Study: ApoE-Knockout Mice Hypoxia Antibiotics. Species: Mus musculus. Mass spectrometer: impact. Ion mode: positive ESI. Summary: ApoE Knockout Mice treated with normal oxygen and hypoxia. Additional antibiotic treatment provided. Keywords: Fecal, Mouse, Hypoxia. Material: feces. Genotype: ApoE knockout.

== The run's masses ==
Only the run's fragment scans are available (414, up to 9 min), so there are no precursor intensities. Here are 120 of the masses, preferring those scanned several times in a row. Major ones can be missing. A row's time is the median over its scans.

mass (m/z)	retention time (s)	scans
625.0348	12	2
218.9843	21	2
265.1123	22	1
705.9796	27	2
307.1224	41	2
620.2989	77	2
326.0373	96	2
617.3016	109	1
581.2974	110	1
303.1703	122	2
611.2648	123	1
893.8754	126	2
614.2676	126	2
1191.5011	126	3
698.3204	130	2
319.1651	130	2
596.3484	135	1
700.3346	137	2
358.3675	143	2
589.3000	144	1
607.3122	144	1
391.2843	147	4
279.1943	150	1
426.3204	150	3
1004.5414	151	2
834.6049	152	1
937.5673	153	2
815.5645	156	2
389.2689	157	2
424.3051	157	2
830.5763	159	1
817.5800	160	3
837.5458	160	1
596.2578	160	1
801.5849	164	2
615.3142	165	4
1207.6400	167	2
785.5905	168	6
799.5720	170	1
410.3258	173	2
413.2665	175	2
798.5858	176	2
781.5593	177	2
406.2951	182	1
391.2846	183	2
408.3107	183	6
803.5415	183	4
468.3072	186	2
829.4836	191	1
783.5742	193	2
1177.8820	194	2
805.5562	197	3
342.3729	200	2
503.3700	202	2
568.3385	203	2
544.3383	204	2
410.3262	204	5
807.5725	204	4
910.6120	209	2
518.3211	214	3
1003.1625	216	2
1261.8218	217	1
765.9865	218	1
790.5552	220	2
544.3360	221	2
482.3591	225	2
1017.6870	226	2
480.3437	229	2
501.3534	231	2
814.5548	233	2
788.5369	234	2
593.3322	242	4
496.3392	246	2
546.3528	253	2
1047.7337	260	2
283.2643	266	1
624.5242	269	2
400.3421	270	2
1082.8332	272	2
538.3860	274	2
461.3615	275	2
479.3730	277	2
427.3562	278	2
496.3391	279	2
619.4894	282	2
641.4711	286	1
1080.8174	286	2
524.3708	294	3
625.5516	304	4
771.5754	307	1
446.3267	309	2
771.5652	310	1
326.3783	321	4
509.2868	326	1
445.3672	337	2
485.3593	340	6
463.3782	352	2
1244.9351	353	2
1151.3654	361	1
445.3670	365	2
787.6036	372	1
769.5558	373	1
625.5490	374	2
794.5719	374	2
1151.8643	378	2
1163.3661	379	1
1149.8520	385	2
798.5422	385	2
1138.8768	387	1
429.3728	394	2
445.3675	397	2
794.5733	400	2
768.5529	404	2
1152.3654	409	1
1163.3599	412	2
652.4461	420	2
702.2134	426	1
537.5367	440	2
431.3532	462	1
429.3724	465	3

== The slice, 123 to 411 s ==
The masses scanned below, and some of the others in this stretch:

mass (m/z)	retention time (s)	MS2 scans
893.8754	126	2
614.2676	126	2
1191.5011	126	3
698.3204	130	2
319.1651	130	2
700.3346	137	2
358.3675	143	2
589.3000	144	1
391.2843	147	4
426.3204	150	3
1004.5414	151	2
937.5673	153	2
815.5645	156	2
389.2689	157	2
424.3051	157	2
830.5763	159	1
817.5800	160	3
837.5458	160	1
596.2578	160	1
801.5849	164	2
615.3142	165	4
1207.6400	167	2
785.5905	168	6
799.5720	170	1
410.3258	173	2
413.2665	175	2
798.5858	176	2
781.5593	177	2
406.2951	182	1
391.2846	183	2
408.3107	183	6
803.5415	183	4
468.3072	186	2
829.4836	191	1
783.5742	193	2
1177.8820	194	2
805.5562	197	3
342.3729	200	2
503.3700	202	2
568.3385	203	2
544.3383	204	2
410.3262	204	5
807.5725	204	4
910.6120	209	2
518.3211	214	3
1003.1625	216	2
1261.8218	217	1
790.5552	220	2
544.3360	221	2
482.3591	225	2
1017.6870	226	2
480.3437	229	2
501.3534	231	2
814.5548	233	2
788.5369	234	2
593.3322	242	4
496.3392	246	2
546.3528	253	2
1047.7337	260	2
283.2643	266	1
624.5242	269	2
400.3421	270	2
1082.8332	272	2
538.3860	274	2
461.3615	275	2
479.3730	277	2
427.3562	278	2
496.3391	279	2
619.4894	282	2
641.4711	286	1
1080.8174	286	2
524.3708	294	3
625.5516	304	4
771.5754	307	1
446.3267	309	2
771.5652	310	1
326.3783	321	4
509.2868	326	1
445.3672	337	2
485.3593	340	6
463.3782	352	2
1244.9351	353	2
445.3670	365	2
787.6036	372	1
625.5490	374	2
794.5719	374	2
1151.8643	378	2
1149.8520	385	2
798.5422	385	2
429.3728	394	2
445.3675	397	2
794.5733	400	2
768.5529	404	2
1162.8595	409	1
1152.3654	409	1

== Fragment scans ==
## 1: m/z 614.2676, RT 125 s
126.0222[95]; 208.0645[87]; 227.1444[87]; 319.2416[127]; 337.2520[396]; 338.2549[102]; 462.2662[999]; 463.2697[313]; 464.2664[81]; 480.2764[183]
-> Composition C26H48NO11S2+; not identified further. Another ion of the same compound would help confirm this. (p = 0.92).
Annotated peaks: 337.2520 = C24H33O+ | 319.2416 = C24H31+ | 227.1444 = C16H19O+ | 208.0645 = C7H14NO4S+ | 126.0222 = C2H8NO3S+

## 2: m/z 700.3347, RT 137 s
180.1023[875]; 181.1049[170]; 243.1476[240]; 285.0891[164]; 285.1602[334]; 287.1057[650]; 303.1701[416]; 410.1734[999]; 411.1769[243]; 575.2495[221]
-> Ion C35H50N5O8S+, likely [M+H]+ of C35H49N5O8S; structure open. (p = 0.91).
Ranked candidates for C35H49N5O8S [M+H]+: CCC1=C(C)C(Cc2[nH]c(Cc3[nH]c(CC4NC(=O)C(C)=C4CC)c(C)c3CCC(=O)O)c(CCC(=O)NCCS(=O)(=O)O)c2C)NC1=O (in silico): 0.06 | CCC1=C(C)C(Cc2[nH]c(Cc3[nH]c(CC4NC(=O)C(C)=C4CC)c(C)c3CCC(=O)NCCS(=O)(=O)O)c(CCC(=O)O)c2C)NC1=O (in silico): 0.05 | something else: 0.89
Annotated peaks: 180.1023 = C10H14NO2+

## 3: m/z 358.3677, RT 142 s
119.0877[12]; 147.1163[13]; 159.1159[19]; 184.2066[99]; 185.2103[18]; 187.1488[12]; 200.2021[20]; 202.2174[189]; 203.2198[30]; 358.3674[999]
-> Composition C22H48NO2+; not identified further. (p = 0.99).
Ranked candidates for C22H48NO2 [M]+: C[N+](C)(CCCCCCCCCCO)CCCCCCCCCCO (in silico): 0.12 | CCCCCCCCC(O)C[N+](C)(C)CC(O)CCCCCCCC (in silico): 0.04 | something else: 0.84
Annotated peaks: 358.3674 = precursor | 202.2174 = C12H28NO+ loss of C10H20O | 200.2021 = C12H26NO+ loss of C10H22O | 184.2066 = C12H26N+ loss of C10H22O2

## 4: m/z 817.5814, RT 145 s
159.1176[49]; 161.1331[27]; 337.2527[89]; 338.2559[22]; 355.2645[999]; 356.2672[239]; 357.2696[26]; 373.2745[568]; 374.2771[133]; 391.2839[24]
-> Composition C48H81O10+; not identified further. (p = 1.00). Class: Steroids and steroid derivatives.
Annotated peaks: 373.2745 = C24H37O3+ | 355.2645 = C24H35O2+ | 337.2527 = C24H33O+ | 159.1176 = C12H15+

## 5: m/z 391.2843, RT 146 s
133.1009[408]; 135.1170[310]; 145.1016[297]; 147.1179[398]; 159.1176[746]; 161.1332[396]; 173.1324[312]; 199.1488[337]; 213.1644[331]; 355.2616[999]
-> Composition C24H39O4+; not identified further. (p = 1.00). Class: Steroids and steroid derivatives.
Annotated peaks: 355.2616 = C24H35O2+ loss of 2 H2O | 213.1644 = C16H21+ loss of C8H18O4 | 199.1488 = C15H19+ loss of C9H20O4 | 173.1324 = C13H17+ | 161.1332 = C12H17+ | 159.1176 = C12H15+ | 147.1179 = C11H15+ | 145.1016 = C11H13+ | 135.1170 = C10H15+ | 133.1009 = C10H13+

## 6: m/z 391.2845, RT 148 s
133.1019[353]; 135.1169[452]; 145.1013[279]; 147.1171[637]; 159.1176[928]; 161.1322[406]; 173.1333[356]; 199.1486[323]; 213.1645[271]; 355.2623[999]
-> Composition C24H39O4+; not identified further. (p = 1.00).
Annotated peaks: 355.2623 = C24H35O2+ loss of 2 H2O | 213.1645 = C16H21+ loss of C8H18O4 | 199.1486 = C15H19+ loss of C9H20O4 | 173.1333 = C13H17+ | 161.1322 = C12H17+ | 159.1176 = C12H15+ | 147.1171 = C11H15+ | 145.1013 = C11H13+ | 135.1169 = C10H15+ | 133.1019 = C10H13+

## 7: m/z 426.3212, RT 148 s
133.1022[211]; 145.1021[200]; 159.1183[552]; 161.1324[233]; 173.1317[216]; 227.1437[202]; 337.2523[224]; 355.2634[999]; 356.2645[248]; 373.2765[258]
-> Composition C24H44NO5+; not identified further. (p = 1.00).
Annotated peaks: 373.2765 = C24H37O3+ loss of 2 H2O + NH3 | 355.2634 = C24H35O2+ | 337.2523 = C24H33O+ | 227.1437 = C16H19O+ | 173.1317 = C13H17+ | 161.1324 = C12H17+ | 159.1183 = C12H15+ | 145.1021 = C11H13+ | 133.1022 = C10H13+

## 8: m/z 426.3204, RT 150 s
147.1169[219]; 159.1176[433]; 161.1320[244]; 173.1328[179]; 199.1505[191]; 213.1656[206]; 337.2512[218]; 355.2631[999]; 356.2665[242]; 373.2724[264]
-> Composition C24H44NO5+; not identified further. (p = 1.00). Class: Steroids and steroid derivatives.
Annotated peaks: 373.2724 = C24H37O3+ loss of 2 H2O + NH3 | 355.2631 = C24H35O2+ | 337.2512 = C24H33O+ | 213.1656 = C16H21+ | 199.1505 = C15H19+ | 173.1328 = C13H17+ | 161.1320 = C12H17+ | 159.1176 = C12H15+ | 147.1169 = C11H15+

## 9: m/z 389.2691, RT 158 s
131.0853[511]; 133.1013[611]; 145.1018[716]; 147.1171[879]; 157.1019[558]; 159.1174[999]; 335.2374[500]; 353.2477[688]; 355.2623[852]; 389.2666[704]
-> Composition C24H37O4+; not identified further. (p = 1.00).
Annotated peaks: 389.2666 = precursor | 353.2477 = C24H33O2+ loss of 2 H2O | 335.2374 = C24H31O+ loss of 3 H2O | 159.1174 = C12H15+ | 157.1019 = C12H13+ | 147.1171 = C11H15+ | 145.1018 = C11H13+ | 133.1013 = C10H13+ | 131.0853 = C10H11+

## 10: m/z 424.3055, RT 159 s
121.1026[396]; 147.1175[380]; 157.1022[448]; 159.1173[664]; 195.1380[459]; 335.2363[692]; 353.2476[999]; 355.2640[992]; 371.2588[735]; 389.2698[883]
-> Ion C24H42NO5+, likely [M+NH4]+ of C24H38O5; structure open. (p = 0.94).
Annotated peaks: 389.2698 = C24H37O4+ loss of H2O + NH3 | 371.2588 = C24H35O3+ loss of 2 H2O + NH3 | 353.2476 = C24H33O2+ | 335.2363 = C24H31O+ | 195.1380 = C12H19O2+ | 159.1173 = C12H15+ | 157.1022 = C12H13+ | 147.1175 = C11H15+ | 121.1026 = C9H13+

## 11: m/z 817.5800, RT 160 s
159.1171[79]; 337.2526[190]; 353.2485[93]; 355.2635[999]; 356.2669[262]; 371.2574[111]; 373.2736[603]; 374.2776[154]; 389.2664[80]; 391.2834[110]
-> Composition C48H81O10+; not identified further. (p = 1.00). Class: Steroids and steroid derivatives.
Annotated peaks: 391.2834 = C24H39O4+ | 389.2664 = C24H37O4+ | 373.2736 = C24H37O3+ | 371.2574 = C24H35O3+ | 355.2635 = C24H35O2+ | 353.2485 = C24H33O2+ | 337.2526 = C24H33O+ | 159.1171 = C12H15+

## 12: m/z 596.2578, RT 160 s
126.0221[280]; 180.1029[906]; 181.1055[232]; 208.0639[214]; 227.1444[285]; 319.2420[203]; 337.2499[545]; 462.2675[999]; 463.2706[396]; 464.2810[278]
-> Tentatively 3-Sulfocholyltaurine, CC(CCC(=O)NCCS(=O)(=O)O)C1CCC2C3C(O)CC4CC(OS(=O)(=O)O)CCC4(C)C3CC(O)C12C or a related isomer (C26H45NO10S2, [M+H]+). (p = 0.50).
Ranked candidates for C26H45NO10S2 [M+H]+: 3-Sulfocholyltaurine, CC(CCC(=O)NCCS(=O)(=O)O)C1CCC2C3C(O)CC4CC(OS(=O)(=O)O)CCC4(C)C3CC(O)C12C: 0.34 | CC(CCC(=O)NCCS(=O)(=O)O)C1CCC2C3C(OS(=O)(=O)O)CC4CC(O)CCC4(C)C3CC(O)C12C: 0.06 | something else: 0.60
Annotated peaks: 337.2499 = C24H33O+ | 319.2420 = C24H31+ | 227.1444 = C16H19O+ | 208.0639 = C7H14NO4S+ | 180.1029 = C10H14NO2+ | 126.0221 = C2H8NO3S+

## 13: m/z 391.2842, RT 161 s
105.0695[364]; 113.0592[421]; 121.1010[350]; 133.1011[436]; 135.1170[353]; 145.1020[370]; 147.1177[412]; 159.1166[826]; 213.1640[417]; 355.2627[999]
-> Composition C24H39O4+; not identified further. (p = 1.00). Class: Steroids and steroid derivatives. Possibly formed in the source.
Annotated peaks: 355.2627 = C24H35O2+ loss of 2 H2O | 213.1640 = C16H21+ loss of C8H18O4 | 159.1166 = C12H15+ | 147.1177 = C11H15+ | 145.1020 = C11H13+ | 135.1170 = C10H15+ | 133.1011 = C10H13+ | 121.1010 = C9H13+ | 113.0592 = C6H9O2+ | 105.0695 = C8H9+

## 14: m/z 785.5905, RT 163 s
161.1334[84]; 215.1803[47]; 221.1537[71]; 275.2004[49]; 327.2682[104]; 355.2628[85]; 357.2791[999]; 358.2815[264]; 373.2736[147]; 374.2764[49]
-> Composition C48H81O8+; not identified further. (p = 1.00). Class: Steroids and steroid derivatives.
Annotated peaks: 373.2736 = C24H37O3+ | 357.2791 = C24H37O2+ | 355.2628 = C24H35O2+ | 327.2682 = C23H35O+ | 275.2004 = C18H27O2+ | 221.1537 = C14H21O2+ | 215.1803 = C16H23+ | 161.1334 = C12H17+

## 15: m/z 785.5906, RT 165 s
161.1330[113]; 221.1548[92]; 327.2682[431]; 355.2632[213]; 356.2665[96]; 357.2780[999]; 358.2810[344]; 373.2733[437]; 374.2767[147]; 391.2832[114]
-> Composition C48H81O8+; not identified further. (p = 1.00). Class: Steroids and steroid derivatives.
Annotated peaks: 391.2832 = C24H39O4+ | 373.2733 = C24H37O3+ | 357.2780 = C24H37O2+ | 355.2632 = C24H35O2+ | 327.2682 = C23H35O+ | 221.1548 = C14H21O2+ | 161.1330 = C12H17+

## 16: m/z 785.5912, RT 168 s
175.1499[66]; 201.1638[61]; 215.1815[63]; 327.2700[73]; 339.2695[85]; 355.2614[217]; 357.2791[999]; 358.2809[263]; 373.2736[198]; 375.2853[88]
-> Composition C48H81O8+; not identified further. (p = 1.00). Class: Steroids and steroid derivatives.
Annotated peaks: 373.2736 = C24H37O3+ | 357.2791 = C24H37O2+ | 355.2614 = C24H35O2+ | 339.2695 = C24H35O+ | 327.2700 = C23H35O+ | 215.1815 = C16H23+ | 201.1638 = C15H21+ | 175.1499 = C13H19+

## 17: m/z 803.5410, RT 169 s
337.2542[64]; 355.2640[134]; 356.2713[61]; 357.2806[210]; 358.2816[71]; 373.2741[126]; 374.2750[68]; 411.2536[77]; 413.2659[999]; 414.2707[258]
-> Tentative composition C48H76NaO8+. (p = 0.78)

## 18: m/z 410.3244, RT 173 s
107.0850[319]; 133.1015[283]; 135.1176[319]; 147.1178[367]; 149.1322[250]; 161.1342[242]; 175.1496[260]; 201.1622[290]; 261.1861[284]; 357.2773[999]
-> C24H40O4, [M+NH4]+: Deoxycholic acid or an isomer (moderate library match). CC(CCC(=O)O)C1CCC2C3CCC4CC(O)CCC4(C)C3CC(O)C12C The isomer ChenoDeoxyCholic acid (CC(CCC(=O)O)C1CCC2C3C(O)CC4CC(O)CCC4(C)C3CCC12C) fits about as well. Compound class: Lipids and lipid-like molecules / Steroids and steroid derivatives.
Annotated peaks: 357.2773 = C24H37O2+ loss of 2 H2O + NH3 | 201.1622 = C15H21+ | 175.1496 = C13H19+ | 161.1342 = C12H17+ | 149.1322 = C11H17+ | 147.1178 = C11H15+ | 135.1176 = C10H15+ | 133.1015 = C10H13+ | 107.0850 = C8H11+

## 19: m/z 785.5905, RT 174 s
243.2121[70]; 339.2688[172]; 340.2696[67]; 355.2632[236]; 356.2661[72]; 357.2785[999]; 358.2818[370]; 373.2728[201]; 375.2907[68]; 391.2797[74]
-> Appears at about the same time as scan 18, and the two masses fit one molecule, C24H40O4, as [M+NH4]+ there and [2M+H]+ here. That would make the ion C48H81O8+.
Annotated peaks: 375.2907 = C24H39O3+ | 373.2728 = C24H37O3+ | 357.2785 = C24H37O2+ | 355.2632 = C24H35O2+ | 339.2688 = C24H35O+ | 243.2121 = C18H27+

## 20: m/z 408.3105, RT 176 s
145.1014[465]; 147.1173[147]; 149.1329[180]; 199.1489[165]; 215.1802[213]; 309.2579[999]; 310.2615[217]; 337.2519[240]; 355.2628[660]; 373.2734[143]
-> [M+NH4]+ of C24H38O4. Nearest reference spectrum 12-Ketolithocholic acid, CC(CCC(=O)O)C1CCC2C3CCC4CC(O)CCC4(C)C3CC(=O)C12C; the fit is partial, so an isomer is as likely.
Annotated peaks: 373.2734 = C24H37O3+ loss of H2O + NH3 | 355.2628 = C24H35O2+ loss of 2 H2O + NH3 | 337.2519 = C24H33O+ | 309.2579 = C23H33+ | 215.1802 = C16H23+ loss of C8H19NO4 | 199.1489 = C15H19+ | 149.1329 = C11H17+ | 147.1173 = C11H15+ | 145.1014 = C11H13+

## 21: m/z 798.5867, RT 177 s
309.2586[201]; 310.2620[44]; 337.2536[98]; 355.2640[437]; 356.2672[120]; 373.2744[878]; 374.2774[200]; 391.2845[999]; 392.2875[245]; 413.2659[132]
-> Composition C48H80NO8+; not identified further. Another ion of the same compound would help confirm this. (p = 0.91).
Annotated peaks: 413.2659 = C26H37O4+ | 391.2845 = C24H39O4+ | 373.2744 = C24H37O3+ | 355.2640 = C24H35O2+ | 337.2536 = C24H33O+ | 309.2586 = C23H33+

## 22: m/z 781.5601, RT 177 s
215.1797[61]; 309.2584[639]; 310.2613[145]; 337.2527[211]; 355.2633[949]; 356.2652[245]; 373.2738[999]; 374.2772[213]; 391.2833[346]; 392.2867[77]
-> Composition C48H77O8+; not identified further. (p = 1.00). Class: Steroids and steroid derivatives.
Annotated peaks: 391.2833 = C24H39O4+ | 373.2738 = C24H37O3+ | 355.2633 = C24H35O2+ | 337.2527 = C24H33O+ | 309.2584 = C23H33+ | 215.1797 = C16H23+

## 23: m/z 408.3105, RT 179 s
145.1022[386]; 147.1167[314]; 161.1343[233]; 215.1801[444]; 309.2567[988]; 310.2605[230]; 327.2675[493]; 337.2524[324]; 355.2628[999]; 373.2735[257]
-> Formula C24H38O4, ion [M+NH4]+. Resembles 12-Ketolithocholic acid (CC(CCC(=O)O)C1CCC2C3CCC4CC(O)CCC4(C)C3CC(=O)C12C) but not peak for peak; possibly an isomer. Class: Steroids and steroid derivatives.
Annotated peaks: 373.2735 = C24H37O3+ loss of H2O + NH3 | 355.2628 = C24H35O2+ loss of 2 H2O + NH3 | 337.2524 = C24H33O+ | 309.2567 = C23H33+ | 215.1801 = C16H23+ loss of C8H19NO4 | 161.1343 = C12H17+ | 147.1167 = C11H15+ | 145.1022 = C11H13+

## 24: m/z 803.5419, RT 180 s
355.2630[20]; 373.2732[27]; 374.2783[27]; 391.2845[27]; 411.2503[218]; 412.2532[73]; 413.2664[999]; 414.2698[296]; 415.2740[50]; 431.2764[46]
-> Elutes with scan 20, and the two masses fit one molecule, C24H38O4, as [M+NH4]+ there and [2M+Na]+ here. The ion is then C48H76NaO8+.

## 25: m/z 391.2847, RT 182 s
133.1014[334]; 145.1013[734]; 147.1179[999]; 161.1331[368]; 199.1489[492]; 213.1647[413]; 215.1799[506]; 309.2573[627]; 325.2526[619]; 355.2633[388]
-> Comes out with scan 20, and together they fit one molecule, C24H38O4, as [M+NH4]+ there and [M+H]+ here. [M+H]+ of C24H38O4. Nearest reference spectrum 12-Ketolithocholic acid, CC(CCC(=O)O)C1CCC2C3CCC4CC(O)CCC4(C)C3CC(=O)C12C; the fit is partial, so an isomer is as likely. Compound class: Lipids and lipid-like molecules > Steroids and steroid derivatives.
Annotated peaks: 355.2633 = C24H35O2+ loss of 2 H2O | 309.2573 = C23H33+ | 215.1799 = C16H23+ loss of C8H16O4 | 213.1647 = C16H21+ loss of C8H18O4 | 199.1489 = C15H19+ loss of C9H20O4 | 161.1331 = C12H17+ | 147.1179 = C11H15+ | 145.1013 = C11H13+ | 133.1014 = C10H13+

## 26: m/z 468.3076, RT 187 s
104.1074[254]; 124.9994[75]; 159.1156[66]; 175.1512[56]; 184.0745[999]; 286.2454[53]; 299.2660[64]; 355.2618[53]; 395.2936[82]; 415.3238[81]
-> [M+H]+ of LPC 14:0, C22H46NO7P (rule-based lipid annotation). The spectrum gives chain length, not branching or attachment site.
Annotated peaks: 395.2936 = C20H44O5P+ loss of C2H3NO2 | 355.2618 = C17H40O5P+ loss of C5H7NO2 | 159.1156 = C12H15+ | 124.9994 = C2H6O4P+ | 104.1074 = C5H14NO+

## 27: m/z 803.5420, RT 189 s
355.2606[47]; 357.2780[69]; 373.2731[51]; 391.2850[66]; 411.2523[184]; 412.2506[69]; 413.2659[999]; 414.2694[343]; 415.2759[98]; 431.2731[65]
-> This mass peaks at the same time as that of scan 20, and together they fit one molecule, C24H38O4, as [M+NH4]+ there and [2M+Na]+ here. So this ion is probably C48H76NaO8+.

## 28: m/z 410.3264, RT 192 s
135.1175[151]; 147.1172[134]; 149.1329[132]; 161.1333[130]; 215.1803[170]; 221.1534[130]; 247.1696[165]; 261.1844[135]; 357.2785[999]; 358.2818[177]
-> Formula C24H40O4, ion [M+NH4]+. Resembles Deoxycholic acid (OC1CCC2(C)C(CCC3C2CC(O)C2(C)C(C(C)CCC(=O)O)CCC32)C1) but not peak for peak; possibly an isomer. Alternative with the same formula: ChenoDeoxyCholic acid (CC(CCC(=O)O)C1CCC2C3C(O)CC4CC(O)CCC4(C)C3CCC12C). Class: Lipids and lipid-like molecules / Steroids and steroid derivatives.
Annotated peaks: 357.2785 = C24H37O2+ loss of 2 H2O + NH3 | 221.1534 = C14H21O2+ loss of C10H23NO2 | 215.1803 = C16H23+ | 161.1333 = C12H17+ | 149.1329 = C11H17+ | 147.1172 = C11H15+ | 135.1175 = C10H15+

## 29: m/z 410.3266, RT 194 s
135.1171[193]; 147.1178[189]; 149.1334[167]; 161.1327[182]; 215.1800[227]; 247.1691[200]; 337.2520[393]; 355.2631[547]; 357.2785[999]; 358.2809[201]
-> Deoxycholic acid, CC(CCC(=O)O)C1CCC2C3CCC4CC(O)CCC4(C)C3CC(O)C12C or a close isomer (C24H40O4, [M+NH4]+). (p = 0.90). Class: Steroids and steroid derivatives.
Ranked candidates for C24H40O4 [M+NH4]+: Deoxycholic acid, CC(CCC(=O)O)C1CCC2C3CCC4CC(O)CCC4(C)C3CC(O)C12C: 0.15 | Hyodeoxycholic acid, CC(CCC(=O)O)C1CCC2C3CC(O)C4CC(O)CCC4(C)C3CCC12C: 0.11 | ChenoDeoxyCholic acid, CC(CCC(=O)O)C1CCC2C3C(O)CC4CC(O)CCC4(C)C3CCC12C: 0.07 | CC1CCC2(C)C(C1)CC(O)C1C3CCC(C(C)CCC(=O)O)C3C(O)CC12: 0.06 | CC(CCC(=O)O)C1CCC2C3CCC4CC(O)CCC4(C)C3C(O)CC12C: 0.04 | something else: 0.57
Annotated peaks: 357.2785 = C24H37O2+ loss of 2 H2O + NH3 | 215.1800 = C16H23+ | 161.1327 = C12H17+ | 149.1334 = C11H17+ | 147.1178 = C11H15+ | 135.1171 = C10H15+

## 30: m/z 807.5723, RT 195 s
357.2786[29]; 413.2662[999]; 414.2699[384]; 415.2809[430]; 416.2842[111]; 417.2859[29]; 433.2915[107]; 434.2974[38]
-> Elutes with scan 29, and the two masses fit one molecule, C24H40O4, as [M+NH4]+ there and [2M+Na]+ here. So this ion is probably C48H80NaO8+.
Ranked candidates for C24H40O4 [2M+Na]+: Deoxycholic acid, CC(CCC(=O)O)C1CCC2C3CCC4CC(O)CCC4(C)C3CC(O)C12C: 0.16 | ChenoDeoxyCholic acid, CC(CCC(=O)O)C1CCC2C3C(O)CC4CC(O)CCC4(C)C3CCC12C: 0.11 | Hyodeoxycholic acid, CC(CCC(=O)O)C1CCC2C3CC(O)C4CC(O)CCC4(C)C3CCC12C: 0.07 | CC(CCC(=O)O)C1CCC2C3CCC4CC(O)CCC4(C)C3C(O)CC12C: 0.04 | something else: 0.62
Annotated peaks: 415.2809 = C24H40NaO4+

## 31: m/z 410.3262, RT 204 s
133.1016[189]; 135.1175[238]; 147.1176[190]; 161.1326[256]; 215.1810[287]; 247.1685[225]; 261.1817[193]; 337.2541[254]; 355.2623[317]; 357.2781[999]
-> Tentative: Deoxycholic acid (C24H40O4, [M+NH4]+), CC(CCC(=O)O)C1CCC2C3CCC4CC(O)CCC4(C)C3CC(O)C12C, or a close isomer. Class: Steroids and steroid derivatives.
Annotated peaks: 357.2781 = C24H37O2+ loss of 2 H2O + NH3 | 215.1810 = C16H23+ | 161.1326 = C12H17+ | 147.1176 = C11H15+ | 135.1175 = C10H15+ | 133.1016 = C10H13+

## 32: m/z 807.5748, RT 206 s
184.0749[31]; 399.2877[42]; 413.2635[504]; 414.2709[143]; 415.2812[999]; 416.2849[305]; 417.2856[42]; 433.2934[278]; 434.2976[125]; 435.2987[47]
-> This mass peaks at the same time as that of scan 29, and the two masses fit one molecule, C24H40O4, as [M+NH4]+ there and [2M+Na]+ here. So this ion is probably C48H80NaO8+.
Annotated peaks: 413.2635 = C24H38NaO4+

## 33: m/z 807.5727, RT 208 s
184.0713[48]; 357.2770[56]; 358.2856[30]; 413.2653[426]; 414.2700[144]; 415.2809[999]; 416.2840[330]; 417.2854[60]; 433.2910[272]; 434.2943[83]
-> This mass peaks at the same time as that of scan 29, and together they fit one molecule, C24H40O4, as [M+NH4]+ there and [2M+Na]+ here. The ion is then C48H80NaO8+.
Annotated peaks: 415.2809 = C24H40NaO4+

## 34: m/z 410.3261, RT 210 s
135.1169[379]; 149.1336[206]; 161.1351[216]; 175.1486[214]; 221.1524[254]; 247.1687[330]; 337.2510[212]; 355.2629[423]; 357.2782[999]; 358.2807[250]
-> [M+NH4]+ of C24H40O4. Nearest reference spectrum Deoxycholic acid, CC(CCC(=O)O)C1CCC2C3CCC4CC(O)CCC4(C)C3CC(O)C12C; the fit is partial, so an isomer is as likely. The isomer ChenoDeoxyCholic acid (CC(CCC(=O)O)C1CCC2C3C(O)CC4CC(O)CCC4(C)C3CCC12C) fits about as well. Class: Steroids and steroid derivatives.
Annotated peaks: 357.2782 = C24H37O2+ loss of 2 H2O + NH3 | 221.1524 = C14H21O2+ loss of C10H23NO2 | 175.1486 = C13H19+ | 149.1336 = C11H17+ | 135.1169 = C10H15+

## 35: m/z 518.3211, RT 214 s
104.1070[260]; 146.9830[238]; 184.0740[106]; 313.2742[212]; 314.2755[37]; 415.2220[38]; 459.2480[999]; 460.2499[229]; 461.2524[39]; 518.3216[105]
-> C24H50NO7P, [M+Na]+: LPC 16:0 or an isomer (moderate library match). The spectrum gives chain length, not branching or attachment site. Class: lysophosphatidylcholine.
Annotated peaks: 518.3216 = precursor | 459.2480 = C21H41NaO7P+ loss of C3H9N | 415.2220 = C19H37NaO6P+ loss of C5H13NO | 313.2742 = C19H37O3+ | 104.1070 = C5H14NO+

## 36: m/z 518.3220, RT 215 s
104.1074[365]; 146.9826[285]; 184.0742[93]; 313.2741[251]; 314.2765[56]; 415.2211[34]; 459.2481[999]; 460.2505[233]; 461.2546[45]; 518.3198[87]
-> [M+Na]+ of C24H50NO7P. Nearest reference: LPC 16:0; the fit is partial.
Annotated peaks: 459.2481 = C21H41NaO7P+ loss of C3H9N | 415.2211 = C19H37NaO6P+ loss of C5H13NO | 313.2741 = C19H37O3+ | 146.9826 = C2H5NaO4P+ | 104.1074 = C5H14NO+

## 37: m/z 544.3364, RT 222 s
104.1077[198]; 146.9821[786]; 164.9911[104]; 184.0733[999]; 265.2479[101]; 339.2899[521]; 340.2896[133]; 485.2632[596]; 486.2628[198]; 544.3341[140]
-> Composition C26H52NNaO7P+; not identified further. (p = 1.00). Class: Glycerophospholipids.
Annotated peaks: 544.3341 = precursor | 486.2628 = C22H42NNaO7P+ loss of C4H10 | 485.2632 = C23H43NaO7P+ loss of C3H9N | 146.9821 = C2H5NaO4P+ | 104.1077 = C5H14NO+

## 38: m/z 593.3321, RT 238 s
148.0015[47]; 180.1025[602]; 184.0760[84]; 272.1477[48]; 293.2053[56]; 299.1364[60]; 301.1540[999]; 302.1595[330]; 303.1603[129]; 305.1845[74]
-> Ion C33H45N4O6+, likely [M+H]+ of C33H44N4O6; structure open. (p = 0.91). Class: Tetrapyrroles and derivatives.
Ranked candidates for C33H44N4O6 [M+H]+: Urobilinogen, CCC1=C(C)C(Cc2[nH]c(Cc3[nH]c(CC4NC(=O)C(C)=C4CC)c(C)c3CCC(=O)O)c(CCC(=O)O)c2C)NC1=O: 0.45 | something else: 0.55
Annotated peaks: 299.1364 = C12H19N4O5+ | 293.2053 = C13H29N2O5+ | 272.1477 = C13H22NO5+ | 184.0760 = C12H10NO+ | 180.1025 = C10H14NO2+

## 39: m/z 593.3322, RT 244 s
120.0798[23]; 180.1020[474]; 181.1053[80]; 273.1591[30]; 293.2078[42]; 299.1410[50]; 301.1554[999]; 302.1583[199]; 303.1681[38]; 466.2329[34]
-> Ion C33H45N4O6+, likely [M+H]+ of C33H44N4O6; structure open. (p = 0.96). Class: Tetrapyrroles and derivatives.
Ranked candidates for C33H44N4O6 [M+H]+: Urobilinogen, CCC1=C(C)C(Cc2[nH]c(Cc3[nH]c(CC4NC(=O)C(C)=C4CC)c(C)c3CCC(=O)O)c(CCC(=O)O)c2C)NC1=O: 0.45 | something else: 0.55
Annotated peaks: 301.1554 = C17H21N2O3+ | 293.2078 = C13H29N2O5+ | 180.1020 = C10H14NO2+

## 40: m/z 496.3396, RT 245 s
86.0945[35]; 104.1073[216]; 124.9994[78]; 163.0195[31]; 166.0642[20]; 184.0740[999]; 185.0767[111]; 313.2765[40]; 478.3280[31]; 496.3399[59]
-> Level 3: LPC 16:0 | C24H50NO7P | [M+H]+. The spectrum gives chain length, not branching or attachment site.
Annotated peaks: 496.3399 = precursor | 184.0740 = C5H15NO4P+ | 124.9994 = C2H6O4P+ | 104.1073 = C5H14NO+

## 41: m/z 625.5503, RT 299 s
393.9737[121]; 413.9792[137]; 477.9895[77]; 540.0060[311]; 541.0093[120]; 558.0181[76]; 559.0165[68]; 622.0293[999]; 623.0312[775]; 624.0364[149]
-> Composition C37H73N2O5+; not identified further. Some main peaks are unassigned, so the spectrum may be mixed.

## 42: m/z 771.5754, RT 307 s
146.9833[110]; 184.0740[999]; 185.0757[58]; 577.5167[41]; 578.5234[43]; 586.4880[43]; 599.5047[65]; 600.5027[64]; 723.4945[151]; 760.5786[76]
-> Tentative composition C43H81NO8P+. The selected precursor is its M+1 isotope peak. (p = 0.50)

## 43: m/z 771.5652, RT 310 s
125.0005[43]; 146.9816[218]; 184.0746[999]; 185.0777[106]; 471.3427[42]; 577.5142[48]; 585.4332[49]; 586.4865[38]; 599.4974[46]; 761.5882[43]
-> Tentative composition C42H80N2O8P+. (p = 0.76). Class: Glycerophospholipids.
Annotated peaks: 125.0005 = C2H6O4P+

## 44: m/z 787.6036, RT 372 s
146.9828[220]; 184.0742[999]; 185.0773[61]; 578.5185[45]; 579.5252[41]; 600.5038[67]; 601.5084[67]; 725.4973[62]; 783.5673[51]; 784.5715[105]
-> Tentative composition C43H84N2O8P+. Another ion of the same compound would help confirm this. (p = 0.71).
Annotated peaks: 578.5185 = C36H68NO4+ | 184.0742 = C5H15NO4P+

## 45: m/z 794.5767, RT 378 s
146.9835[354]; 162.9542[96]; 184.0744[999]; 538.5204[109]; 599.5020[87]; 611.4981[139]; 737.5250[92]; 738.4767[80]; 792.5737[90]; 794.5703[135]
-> Tentative composition C45H81NO8P+.
Annotated peaks: 794.5703 = precursor | 538.5204 = C34H68NO3+ | 146.9835 = C4H4O4P+

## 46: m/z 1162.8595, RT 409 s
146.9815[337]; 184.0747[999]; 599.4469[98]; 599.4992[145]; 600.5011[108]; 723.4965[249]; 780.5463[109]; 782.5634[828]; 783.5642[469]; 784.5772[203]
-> Unassigned.

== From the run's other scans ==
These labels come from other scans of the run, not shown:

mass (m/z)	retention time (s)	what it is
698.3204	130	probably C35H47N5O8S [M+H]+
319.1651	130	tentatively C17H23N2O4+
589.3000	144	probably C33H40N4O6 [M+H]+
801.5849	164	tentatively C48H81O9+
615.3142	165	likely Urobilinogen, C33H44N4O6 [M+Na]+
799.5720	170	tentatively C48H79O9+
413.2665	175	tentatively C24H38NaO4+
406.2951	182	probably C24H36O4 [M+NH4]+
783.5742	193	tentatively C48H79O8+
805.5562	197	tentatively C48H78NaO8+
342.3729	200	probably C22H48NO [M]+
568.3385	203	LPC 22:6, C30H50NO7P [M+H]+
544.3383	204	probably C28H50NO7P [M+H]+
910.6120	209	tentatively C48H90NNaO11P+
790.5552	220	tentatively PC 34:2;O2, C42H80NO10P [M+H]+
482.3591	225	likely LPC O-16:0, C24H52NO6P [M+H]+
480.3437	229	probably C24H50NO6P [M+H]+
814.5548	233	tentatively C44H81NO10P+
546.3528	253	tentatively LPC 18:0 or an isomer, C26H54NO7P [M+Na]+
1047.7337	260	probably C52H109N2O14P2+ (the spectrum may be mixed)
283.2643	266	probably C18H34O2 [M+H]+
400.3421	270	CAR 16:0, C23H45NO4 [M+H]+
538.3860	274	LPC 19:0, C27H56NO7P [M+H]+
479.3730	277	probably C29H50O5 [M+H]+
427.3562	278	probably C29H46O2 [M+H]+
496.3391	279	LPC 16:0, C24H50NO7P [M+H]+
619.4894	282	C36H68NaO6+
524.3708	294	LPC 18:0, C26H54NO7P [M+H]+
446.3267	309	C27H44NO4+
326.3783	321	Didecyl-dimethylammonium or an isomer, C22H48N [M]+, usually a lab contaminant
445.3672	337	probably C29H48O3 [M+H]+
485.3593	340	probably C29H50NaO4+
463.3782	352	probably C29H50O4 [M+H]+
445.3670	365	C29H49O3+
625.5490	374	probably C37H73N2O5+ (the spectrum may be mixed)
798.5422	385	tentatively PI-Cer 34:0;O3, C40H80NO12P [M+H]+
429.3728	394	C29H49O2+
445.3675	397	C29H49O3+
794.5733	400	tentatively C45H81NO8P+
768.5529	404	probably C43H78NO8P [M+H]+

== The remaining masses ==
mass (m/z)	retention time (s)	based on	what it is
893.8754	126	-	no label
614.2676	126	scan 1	probably C26H48NO11S2+
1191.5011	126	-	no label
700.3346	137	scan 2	probably C35H49N5O8S [M+H]+
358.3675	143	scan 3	C22H48NO2+
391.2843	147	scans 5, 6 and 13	C24H39O4+
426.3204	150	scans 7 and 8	C24H44NO5+
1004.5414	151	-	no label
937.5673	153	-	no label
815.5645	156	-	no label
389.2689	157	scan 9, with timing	probably [M+H-H2O]+ of the molecule that gives 424.3051 (C24H38O5)
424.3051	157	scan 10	probably C24H38O5 [M+NH4]+
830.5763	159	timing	probably [2M+NH4]+ of the molecule that gives 424.3051 (C24H38O5)
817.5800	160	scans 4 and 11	C48H81O10+
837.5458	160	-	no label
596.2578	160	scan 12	tentatively 3-Sulfocholyltaurine or an isomer, C26H45NO10S2 [M+H]+
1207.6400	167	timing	probably [2M+Na]+ of the molecule that gives 615.3142 (likely Urobilinogen)
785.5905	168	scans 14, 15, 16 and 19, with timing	probably [2M+H]+ of the molecule that gives 410.3258 (tentatively Deoxycholic acid or an isomer)
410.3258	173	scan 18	tentatively Deoxycholic acid or an isomer, C24H40O4 [M+NH4]+
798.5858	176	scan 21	probably C48H80NO8+
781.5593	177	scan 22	C48H77O8+
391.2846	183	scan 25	tentatively 12-Ketolithocholic acid or an isomer, C24H38O4 [M+H]+
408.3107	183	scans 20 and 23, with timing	probably [M+NH4]+ of the molecule that gives 391.2846 (tentatively 12-Ketolithocholic acid or an isomer)
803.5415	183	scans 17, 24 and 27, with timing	probably [2M+Na]+ of the molecule that gives 391.2846 (tentatively 12-Ketolithocholic acid or an isomer)
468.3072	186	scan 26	LPC 14:0, C22H46NO7P [M+H]+
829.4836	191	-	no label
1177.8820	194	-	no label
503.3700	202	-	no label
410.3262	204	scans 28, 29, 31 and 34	Deoxycholic acid or an isomer, C24H40O4 [M+NH4]+
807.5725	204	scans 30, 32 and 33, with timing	probably [2M+Na]+ of the molecule that gives 410.3262 (Deoxycholic acid or an isomer)
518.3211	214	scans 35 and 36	tentatively LPC 16:0 or an isomer, C24H50NO7P [M+Na]+
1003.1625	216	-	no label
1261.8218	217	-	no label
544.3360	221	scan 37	C26H52NNaO7P+
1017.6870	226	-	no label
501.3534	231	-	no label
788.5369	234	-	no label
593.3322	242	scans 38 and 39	probably C33H44N4O6 [M+H]+
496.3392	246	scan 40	LPC 16:0, C24H50NO7P [M+H]+
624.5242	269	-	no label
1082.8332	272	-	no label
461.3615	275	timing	probably [M+H-H2O]+ of the molecule that gives 479.3730 (C29H50O5)
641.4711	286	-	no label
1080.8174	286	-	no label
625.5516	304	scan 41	probably C37H73N2O5+ (the spectrum may be mixed)
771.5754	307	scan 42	perhaps an isotope peak of C43H81NO8P+
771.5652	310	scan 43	tentatively C42H80N2O8P+
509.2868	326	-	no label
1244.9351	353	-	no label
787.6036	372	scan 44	tentatively C43H84N2O8P+
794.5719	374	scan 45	tentatively C45H81NO8P+
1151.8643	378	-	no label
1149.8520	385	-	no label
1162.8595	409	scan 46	no label
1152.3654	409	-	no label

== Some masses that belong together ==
- At 157 s, 3 masses probably come from one molecule, C24H38O5: 424.3051 [M+NH4]+, 389.2689 [M+H-H2O]+ and 830.5763 [2M+NH4]+.
- At 165 s, 2 masses probably come from one molecule, likely Urobilinogen (C33H44N4O6): 615.3142 [M+Na]+ and 1207.6400 [2M+Na]+.
- At 173 s, 2 masses probably come from one molecule, tentatively Deoxycholic acid or an isomer (C24H40O4): 410.3258 [M+NH4]+ and 785.5905 [2M+H]+.
- At 183 s, 3 masses probably come from one molecule, tentatively 12-Ketolithocholic acid or an isomer (C24H38O4): 391.2846 [M+H]+, 408.3107 [M+NH4]+ and 803.5415 [2M+Na]+.
- At 204 s, 2 masses probably come from one molecule, Deoxycholic acid or an isomer (C24H40O4): 410.3262 [M+NH4]+ and 807.5725 [2M+Na]+.
- At 277 s, 2 masses probably come from one molecule, C29H50O5: 479.3730 [M+H]+ and 461.3615 [M+H-H2O]+.